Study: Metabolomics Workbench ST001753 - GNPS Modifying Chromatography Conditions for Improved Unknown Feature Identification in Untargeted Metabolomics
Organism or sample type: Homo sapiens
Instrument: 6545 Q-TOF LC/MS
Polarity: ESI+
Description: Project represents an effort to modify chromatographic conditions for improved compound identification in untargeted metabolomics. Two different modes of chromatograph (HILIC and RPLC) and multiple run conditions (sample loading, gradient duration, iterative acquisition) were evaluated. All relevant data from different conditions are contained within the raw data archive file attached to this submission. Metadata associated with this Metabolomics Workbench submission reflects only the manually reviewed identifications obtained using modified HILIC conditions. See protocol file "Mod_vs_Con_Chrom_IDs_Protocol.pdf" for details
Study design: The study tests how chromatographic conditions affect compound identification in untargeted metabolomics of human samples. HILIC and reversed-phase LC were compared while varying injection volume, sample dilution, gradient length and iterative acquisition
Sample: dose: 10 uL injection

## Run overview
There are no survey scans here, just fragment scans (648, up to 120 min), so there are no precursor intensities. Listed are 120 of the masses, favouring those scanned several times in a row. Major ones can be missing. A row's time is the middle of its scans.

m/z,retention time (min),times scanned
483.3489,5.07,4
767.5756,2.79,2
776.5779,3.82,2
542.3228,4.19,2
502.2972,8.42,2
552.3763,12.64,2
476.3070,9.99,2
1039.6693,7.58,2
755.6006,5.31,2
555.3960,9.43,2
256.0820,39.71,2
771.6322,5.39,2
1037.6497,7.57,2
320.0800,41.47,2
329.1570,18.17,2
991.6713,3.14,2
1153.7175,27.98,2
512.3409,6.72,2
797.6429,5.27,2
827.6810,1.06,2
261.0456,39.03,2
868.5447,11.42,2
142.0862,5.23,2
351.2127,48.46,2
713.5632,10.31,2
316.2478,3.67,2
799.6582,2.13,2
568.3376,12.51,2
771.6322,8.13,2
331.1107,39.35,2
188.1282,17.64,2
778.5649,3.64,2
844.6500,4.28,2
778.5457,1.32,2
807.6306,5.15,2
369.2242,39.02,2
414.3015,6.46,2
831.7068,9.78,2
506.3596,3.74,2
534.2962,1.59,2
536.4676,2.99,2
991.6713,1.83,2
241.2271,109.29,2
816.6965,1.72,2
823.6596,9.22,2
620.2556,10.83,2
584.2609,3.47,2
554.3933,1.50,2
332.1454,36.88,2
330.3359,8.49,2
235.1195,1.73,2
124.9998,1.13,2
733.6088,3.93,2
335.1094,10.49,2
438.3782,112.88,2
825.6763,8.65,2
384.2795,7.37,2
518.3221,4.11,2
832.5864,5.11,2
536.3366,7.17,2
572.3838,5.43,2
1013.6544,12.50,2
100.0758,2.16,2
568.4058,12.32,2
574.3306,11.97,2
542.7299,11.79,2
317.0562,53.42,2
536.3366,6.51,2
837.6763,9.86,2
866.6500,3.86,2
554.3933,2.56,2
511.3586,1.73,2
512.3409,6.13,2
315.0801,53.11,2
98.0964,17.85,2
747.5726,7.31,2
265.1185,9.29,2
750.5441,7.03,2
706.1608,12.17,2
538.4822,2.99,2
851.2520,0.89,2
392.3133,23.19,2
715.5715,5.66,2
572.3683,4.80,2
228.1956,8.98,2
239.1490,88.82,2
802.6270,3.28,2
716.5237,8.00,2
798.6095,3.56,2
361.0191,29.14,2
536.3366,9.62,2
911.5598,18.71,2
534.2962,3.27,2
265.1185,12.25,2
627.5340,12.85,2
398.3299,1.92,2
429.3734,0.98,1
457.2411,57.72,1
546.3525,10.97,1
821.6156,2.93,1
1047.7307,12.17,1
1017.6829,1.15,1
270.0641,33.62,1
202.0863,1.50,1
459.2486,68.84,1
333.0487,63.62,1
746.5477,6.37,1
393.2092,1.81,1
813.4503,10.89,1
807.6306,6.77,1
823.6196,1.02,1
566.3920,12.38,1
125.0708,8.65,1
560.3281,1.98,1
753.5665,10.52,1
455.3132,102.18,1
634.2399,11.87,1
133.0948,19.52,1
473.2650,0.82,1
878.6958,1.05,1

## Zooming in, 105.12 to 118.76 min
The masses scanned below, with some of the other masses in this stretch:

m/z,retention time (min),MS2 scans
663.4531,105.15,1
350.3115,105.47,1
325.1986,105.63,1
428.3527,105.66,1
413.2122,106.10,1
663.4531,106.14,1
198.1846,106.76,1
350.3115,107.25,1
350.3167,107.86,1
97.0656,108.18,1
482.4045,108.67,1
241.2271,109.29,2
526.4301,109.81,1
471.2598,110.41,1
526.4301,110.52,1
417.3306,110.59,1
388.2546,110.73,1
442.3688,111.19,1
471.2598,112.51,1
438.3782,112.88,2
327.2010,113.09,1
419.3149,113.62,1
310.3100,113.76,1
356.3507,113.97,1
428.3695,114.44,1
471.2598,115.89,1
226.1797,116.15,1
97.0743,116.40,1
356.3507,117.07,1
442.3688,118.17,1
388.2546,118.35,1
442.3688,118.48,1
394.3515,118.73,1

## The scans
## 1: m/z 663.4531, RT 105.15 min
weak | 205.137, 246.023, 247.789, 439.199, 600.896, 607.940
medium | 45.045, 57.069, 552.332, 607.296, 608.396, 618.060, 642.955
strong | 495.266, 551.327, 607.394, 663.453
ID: Tentative: Tris(2,4-di-tert-butylphenyl)phosphate (C42H63O4P, [M+H]+), CC(C)(C)c1ccc(OP(=O)(Oc2ccc(C(C)(C)C)cc2C(C)(C)C)Oc2ccc(C(C)(C)C)cc2C(C)(C)C)c(C(C)(C)C)c1, or a close isomer. Compound class: Organic acids and derivatives > Organic phosphoric acids and derivatives.
Fragment ions:
663.453 = C42H64O4P+ (precursor)
607.394 = C38H56O4P+ loss of C4H8
551.327 = C34H48O4P+
495.266 = C30H40O4P+

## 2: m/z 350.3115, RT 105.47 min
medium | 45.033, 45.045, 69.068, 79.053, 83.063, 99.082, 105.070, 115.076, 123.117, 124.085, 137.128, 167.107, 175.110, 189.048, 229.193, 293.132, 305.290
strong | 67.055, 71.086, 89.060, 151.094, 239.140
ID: Losses from the precursor: CH3NO to 305.290. Low-mass fragments fit 123.117 C9H15+, 115.076 C6H11O2+, 105.070 C8H9+, 89.060 C4H9O2+, 71.086 C5H11+, 67.055 C5H7+, 45.033 C2H5O+. Commonly read as 89.060 (polyethylene glycol unit), though other structures fit.

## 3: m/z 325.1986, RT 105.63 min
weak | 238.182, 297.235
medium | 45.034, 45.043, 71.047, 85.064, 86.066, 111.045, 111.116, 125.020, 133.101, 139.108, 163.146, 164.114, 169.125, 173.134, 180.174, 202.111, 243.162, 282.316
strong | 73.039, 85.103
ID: Losses from the precursor: C6H10O5 to 163.146. Low-mass fragments fit 133.101 C10H13+, 111.116 C8H15+, 73.039 C2H5N2O+, 45.034 C2H5O+.

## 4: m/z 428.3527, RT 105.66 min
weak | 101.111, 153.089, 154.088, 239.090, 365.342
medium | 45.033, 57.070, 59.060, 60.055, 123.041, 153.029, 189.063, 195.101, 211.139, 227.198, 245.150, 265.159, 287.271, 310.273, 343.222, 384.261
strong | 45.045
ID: Low-mass fragments fit 59.060 C2H7N2+, 57.070 C4H9+, 45.033 C2H5O+.

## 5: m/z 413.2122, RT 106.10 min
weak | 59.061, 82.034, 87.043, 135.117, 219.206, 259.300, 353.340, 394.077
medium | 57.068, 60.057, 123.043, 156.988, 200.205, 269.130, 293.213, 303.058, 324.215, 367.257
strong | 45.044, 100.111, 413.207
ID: Low-mass fragments fit 135.117 C10H15+, 59.061 C2H7N2+.

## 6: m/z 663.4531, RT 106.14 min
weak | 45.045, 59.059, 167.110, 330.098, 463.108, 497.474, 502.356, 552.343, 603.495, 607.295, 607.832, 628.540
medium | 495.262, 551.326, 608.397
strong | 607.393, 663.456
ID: Tentatively Tris(2,4-di-tert-butylphenyl)phosphate, CC(C)(C)c1ccc(OP(=O)(Oc2ccc(C(C)(C)C)cc2C(C)(C)C)Oc2ccc(C(C)(C)C)cc2C(C)(C)C)c(C(C)(C)C)c1 or a related isomer (C42H63O4P, [M+H]+).
Fragment ions:
663.456 = C42H64O4P+ (precursor)
607.393 = C38H56O4P+ loss of C4H8
551.326 = C34H48O4P+
495.262 = C30H40O4P+
Possible structures for C42H63O4P [M+H]+ (probability):
18% Tris(2,4-di-tert-butylphenyl)phosphate, CC(C)(C)c1ccc(OP(=O)(Oc2ccc(C(C)(C)C)cc2C(C)(C)C)Oc2ccc(C(C)(C)C)cc2C(C)(C)C)c(C(C)(C)C)c1
9% tris(3,5-ditert-butylphenyl) phosphate, CC(C)(C)c1cc(OP(=O)(Oc2cc(C(C)(C)C)cc(C(C)(C)C)c2)Oc2cc(C(C)(C)C)cc(C(C)(C)C)c2)cc(C(C)(C)C)c1
5% tris(3,4-ditert-butylphenyl) phosphate, CC(C)(C)c1ccc(OP(=O)(Oc2ccc(C(C)(C)C)c(C(C)(C)C)c2)Oc2ccc(C(C)(C)C)c(C(C)(C)C)c2)cc1C(C)(C)C
5% tris(2,5-ditert-butylphenyl) phosphate, CC(C)(C)c1ccc(C(C)(C)C)c(OP(=O)(Oc2cc(C(C)(C)C)ccc2C(C)(C)C)Oc2cc(C(C)(C)C)ccc2C(C)(C)C)c1
5% tris(2,3-ditert-butylphenyl) phosphate, CC(C)(C)c1cccc(OP(=O)(Oc2cccc(C(C)(C)C)c2C(C)(C)C)Oc2cccc(C(C)(C)C)c2C(C)(C)C)c1C(C)(C)C
58% none of these

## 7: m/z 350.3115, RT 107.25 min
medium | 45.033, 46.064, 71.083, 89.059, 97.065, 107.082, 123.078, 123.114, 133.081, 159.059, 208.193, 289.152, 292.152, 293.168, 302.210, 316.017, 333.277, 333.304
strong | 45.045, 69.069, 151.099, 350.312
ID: Low-mass fragments fit 97.065 C6H9O+, 89.059 C4H9O2+, 69.069 C5H9+, 46.064 C2H8N+, 45.033 C2H5O+. Commonly read as 89.059 (polyethylene glycol unit), though other structures fit.

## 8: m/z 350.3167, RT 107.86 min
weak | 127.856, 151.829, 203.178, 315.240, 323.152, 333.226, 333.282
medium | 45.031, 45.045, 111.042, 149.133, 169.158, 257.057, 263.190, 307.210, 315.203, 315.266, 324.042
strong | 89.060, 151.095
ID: Low-mass fragments fit 149.133 C11H17+, 89.060 C4H9O2+. Commonly read as 89.060 (polyethylene glycol unit), though other structures fit.

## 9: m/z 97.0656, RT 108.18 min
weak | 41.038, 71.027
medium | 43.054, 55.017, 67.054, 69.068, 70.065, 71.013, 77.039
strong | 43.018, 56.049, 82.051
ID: Losses from the precursor: CH2O to 67.054. Low-mass fragments fit 67.054 C5H7+, 55.017 C3H3O+, 43.054 C3H7+, 43.018 C2H3O+, 41.038 C3H5+.

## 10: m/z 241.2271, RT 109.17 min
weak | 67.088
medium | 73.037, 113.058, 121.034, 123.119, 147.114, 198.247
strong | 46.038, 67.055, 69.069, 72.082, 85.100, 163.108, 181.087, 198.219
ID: Low-mass fragments fit 85.100 C6H13+, 69.069 C5H9+, 67.055 C5H7+.

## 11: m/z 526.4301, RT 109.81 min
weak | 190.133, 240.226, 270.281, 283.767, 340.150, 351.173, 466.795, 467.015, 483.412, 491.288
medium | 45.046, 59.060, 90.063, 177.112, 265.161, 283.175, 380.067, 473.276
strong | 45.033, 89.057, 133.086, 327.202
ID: Tentative composition C27H60NO8+. This spectrum alone may not be enough to confirm it.
Fragment ions:
327.202 = C14H31O8+
283.175 = C12H27O7+
270.281 = C17H36NO+
45.033 = C2H5O+

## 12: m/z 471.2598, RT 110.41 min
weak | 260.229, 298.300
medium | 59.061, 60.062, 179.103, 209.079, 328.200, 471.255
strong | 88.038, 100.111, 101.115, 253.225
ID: Low-mass fragments fit 100.111 C6H14N+, 88.038 C3H6NO2+, 59.061 C2H7N2+.

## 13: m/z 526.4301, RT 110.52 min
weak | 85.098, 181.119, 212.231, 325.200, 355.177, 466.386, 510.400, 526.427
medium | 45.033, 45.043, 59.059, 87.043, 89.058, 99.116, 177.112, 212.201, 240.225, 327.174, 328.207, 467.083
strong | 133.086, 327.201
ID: Low-mass fragments fit 99.116 C7H15+, 87.043 C4H7O2+, 59.059 C2H7N2+, 45.033 C2H5O+.

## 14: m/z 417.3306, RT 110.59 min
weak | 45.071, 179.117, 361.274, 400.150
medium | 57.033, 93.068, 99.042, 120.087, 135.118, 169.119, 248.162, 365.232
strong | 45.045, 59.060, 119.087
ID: Low-mass fragments fit 59.060 C2H7N2+, 57.033 C3H5O+.

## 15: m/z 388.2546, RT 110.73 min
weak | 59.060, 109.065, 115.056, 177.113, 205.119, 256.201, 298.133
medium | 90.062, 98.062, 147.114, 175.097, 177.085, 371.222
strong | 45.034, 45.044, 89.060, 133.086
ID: Low-mass fragments fit 133.086 C6H13O3+, 89.060 C4H9O2+, 59.060 C2H7N2+, 45.034 C2H5O+. Commonly read as 133.086 (polyethylene glycol unit), 89.060 (polyethylene glycol unit), though other structures fit. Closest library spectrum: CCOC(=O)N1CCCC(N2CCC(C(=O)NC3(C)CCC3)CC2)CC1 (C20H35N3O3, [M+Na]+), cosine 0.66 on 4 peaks; too weak to name it.

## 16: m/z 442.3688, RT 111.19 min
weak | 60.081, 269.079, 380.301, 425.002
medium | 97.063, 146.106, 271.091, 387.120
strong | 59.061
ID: Low-mass fragments fit 60.081 C3H10N+, 59.061 C2H7N2+.

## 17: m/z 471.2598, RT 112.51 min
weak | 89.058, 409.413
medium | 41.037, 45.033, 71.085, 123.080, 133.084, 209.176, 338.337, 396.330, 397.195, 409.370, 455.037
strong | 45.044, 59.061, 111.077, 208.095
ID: Low-mass fragments fit 71.085 C5H11+, 59.061 C2H7N2+, 45.033 C2H5O+, 41.037 C3H5+.

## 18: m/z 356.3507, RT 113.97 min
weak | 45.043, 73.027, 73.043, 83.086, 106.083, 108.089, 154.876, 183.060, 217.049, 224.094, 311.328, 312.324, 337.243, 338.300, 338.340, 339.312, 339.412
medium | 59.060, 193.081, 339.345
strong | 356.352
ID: Losses from the precursor: H2O to 338.340. Low-mass fragments fit 83.086 C6H11+, 59.060 C2H7N2+.

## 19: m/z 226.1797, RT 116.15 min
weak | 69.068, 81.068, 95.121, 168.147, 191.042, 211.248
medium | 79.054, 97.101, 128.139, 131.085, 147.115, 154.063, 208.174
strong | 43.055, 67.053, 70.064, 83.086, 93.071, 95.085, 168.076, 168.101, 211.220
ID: Tentative composition C13H24NO2+.
Fragment ions:
168.101 = C9H14NO2+ loss of C4H10
131.085 = C10H11+
97.101 = C7H13+
95.085 = C7H11+
93.071 = C7H9+
83.086 = C6H11+
79.054 = C6H7+
43.055 = C3H7+

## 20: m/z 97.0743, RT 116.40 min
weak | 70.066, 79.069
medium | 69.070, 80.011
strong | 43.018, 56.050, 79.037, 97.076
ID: Low-mass fragments fit 69.070 C5H9+.

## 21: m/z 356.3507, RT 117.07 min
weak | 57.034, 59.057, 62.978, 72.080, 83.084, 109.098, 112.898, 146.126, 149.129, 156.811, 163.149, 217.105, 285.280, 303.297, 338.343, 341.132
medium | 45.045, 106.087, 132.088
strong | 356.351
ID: Tentative composition C22H46NO2+. This scan alone may not settle the call.

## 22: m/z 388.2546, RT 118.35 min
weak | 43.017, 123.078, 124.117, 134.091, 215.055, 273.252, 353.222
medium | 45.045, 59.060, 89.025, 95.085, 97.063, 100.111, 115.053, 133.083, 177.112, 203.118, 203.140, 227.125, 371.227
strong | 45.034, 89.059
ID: Losses from the precursor: NH3 to 371.227. Low-mass fragments fit 100.111 C6H14N+, 95.085 C7H11+, 89.059 C4H9O2+, 59.060 C2H7N2+, 45.034 C2H5O+, 43.017 C2H3O+. Commonly read as 89.059 (polyethylene glycol unit), though other structures fit. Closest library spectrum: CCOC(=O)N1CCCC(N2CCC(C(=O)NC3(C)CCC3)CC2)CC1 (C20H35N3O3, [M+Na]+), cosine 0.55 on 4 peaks; too weak to name it.

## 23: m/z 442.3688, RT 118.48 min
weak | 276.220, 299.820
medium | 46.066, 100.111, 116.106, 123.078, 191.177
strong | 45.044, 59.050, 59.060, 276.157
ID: Low-mass fragments fit 59.060 C2H7N2+, 46.066 C2H8N+.

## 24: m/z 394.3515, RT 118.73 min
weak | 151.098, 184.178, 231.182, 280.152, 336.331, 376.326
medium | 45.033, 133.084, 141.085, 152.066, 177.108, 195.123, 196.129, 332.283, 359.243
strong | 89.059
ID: Ion C21H48NO5+, likely [M+NH4]+ of C21H44O5; structure open. Likely class: Organooxygen compounds. This scan alone may not settle the call.
Fragment ions:
195.123 = C8H19O5+
45.033 = C2H5O+
Possible structures for C21H44O5 [M+NH4]+ (probability):
12% 2-[2-[2-(2-tridecoxyethoxy)ethoxy]ethoxy]ethanol, CCCCCCCCCCCCCOCCOCCOCCOCCO
6% 2-[2-[2-(2-tridecan-7-yloxyethoxy)ethoxy]ethoxy]ethanol, CCCCCCC(CCCCCC)OCCOCCOCCOCCO
4% CCCCCCCCCCCC(C)OCCOCCOCCOCCO (in silico)
78% none of these

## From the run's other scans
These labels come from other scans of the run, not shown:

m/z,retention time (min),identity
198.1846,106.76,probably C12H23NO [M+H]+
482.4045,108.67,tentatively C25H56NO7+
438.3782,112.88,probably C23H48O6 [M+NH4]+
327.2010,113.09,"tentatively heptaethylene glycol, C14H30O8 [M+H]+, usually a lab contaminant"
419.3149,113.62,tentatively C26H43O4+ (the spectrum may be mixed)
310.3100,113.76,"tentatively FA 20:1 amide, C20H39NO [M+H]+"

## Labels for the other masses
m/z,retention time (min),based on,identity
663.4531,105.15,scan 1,"tentatively Tris(2,4-di-tert-butylphenyl)phosphate or an isomer, C42H63O4P [M+H]+, usually a lab contaminant"
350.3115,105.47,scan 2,unassigned
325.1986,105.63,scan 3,unassigned
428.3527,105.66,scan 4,unassigned
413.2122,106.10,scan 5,unassigned
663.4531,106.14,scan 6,"tentatively Tris(2,4-di-tert-butylphenyl)phosphate or an isomer, C42H63O4P [M+H]+, usually a lab contaminant"
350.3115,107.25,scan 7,unassigned
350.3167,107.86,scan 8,unassigned
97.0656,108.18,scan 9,unassigned
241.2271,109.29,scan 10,unassigned
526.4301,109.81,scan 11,tentatively C27H60NO8+
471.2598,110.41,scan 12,unassigned
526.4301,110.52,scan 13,unassigned
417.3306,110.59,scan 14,unassigned
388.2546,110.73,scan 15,unassigned
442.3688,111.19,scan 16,unassigned
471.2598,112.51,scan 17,unassigned
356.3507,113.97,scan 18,unassigned
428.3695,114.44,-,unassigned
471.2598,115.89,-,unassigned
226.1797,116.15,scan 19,tentatively C13H24NO2+
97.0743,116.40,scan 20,unassigned
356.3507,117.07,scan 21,tentatively C22H46NO2+
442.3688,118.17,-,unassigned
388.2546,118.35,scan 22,unassigned
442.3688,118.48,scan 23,unassigned
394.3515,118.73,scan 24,probably C21H44O5 [M+NH4]+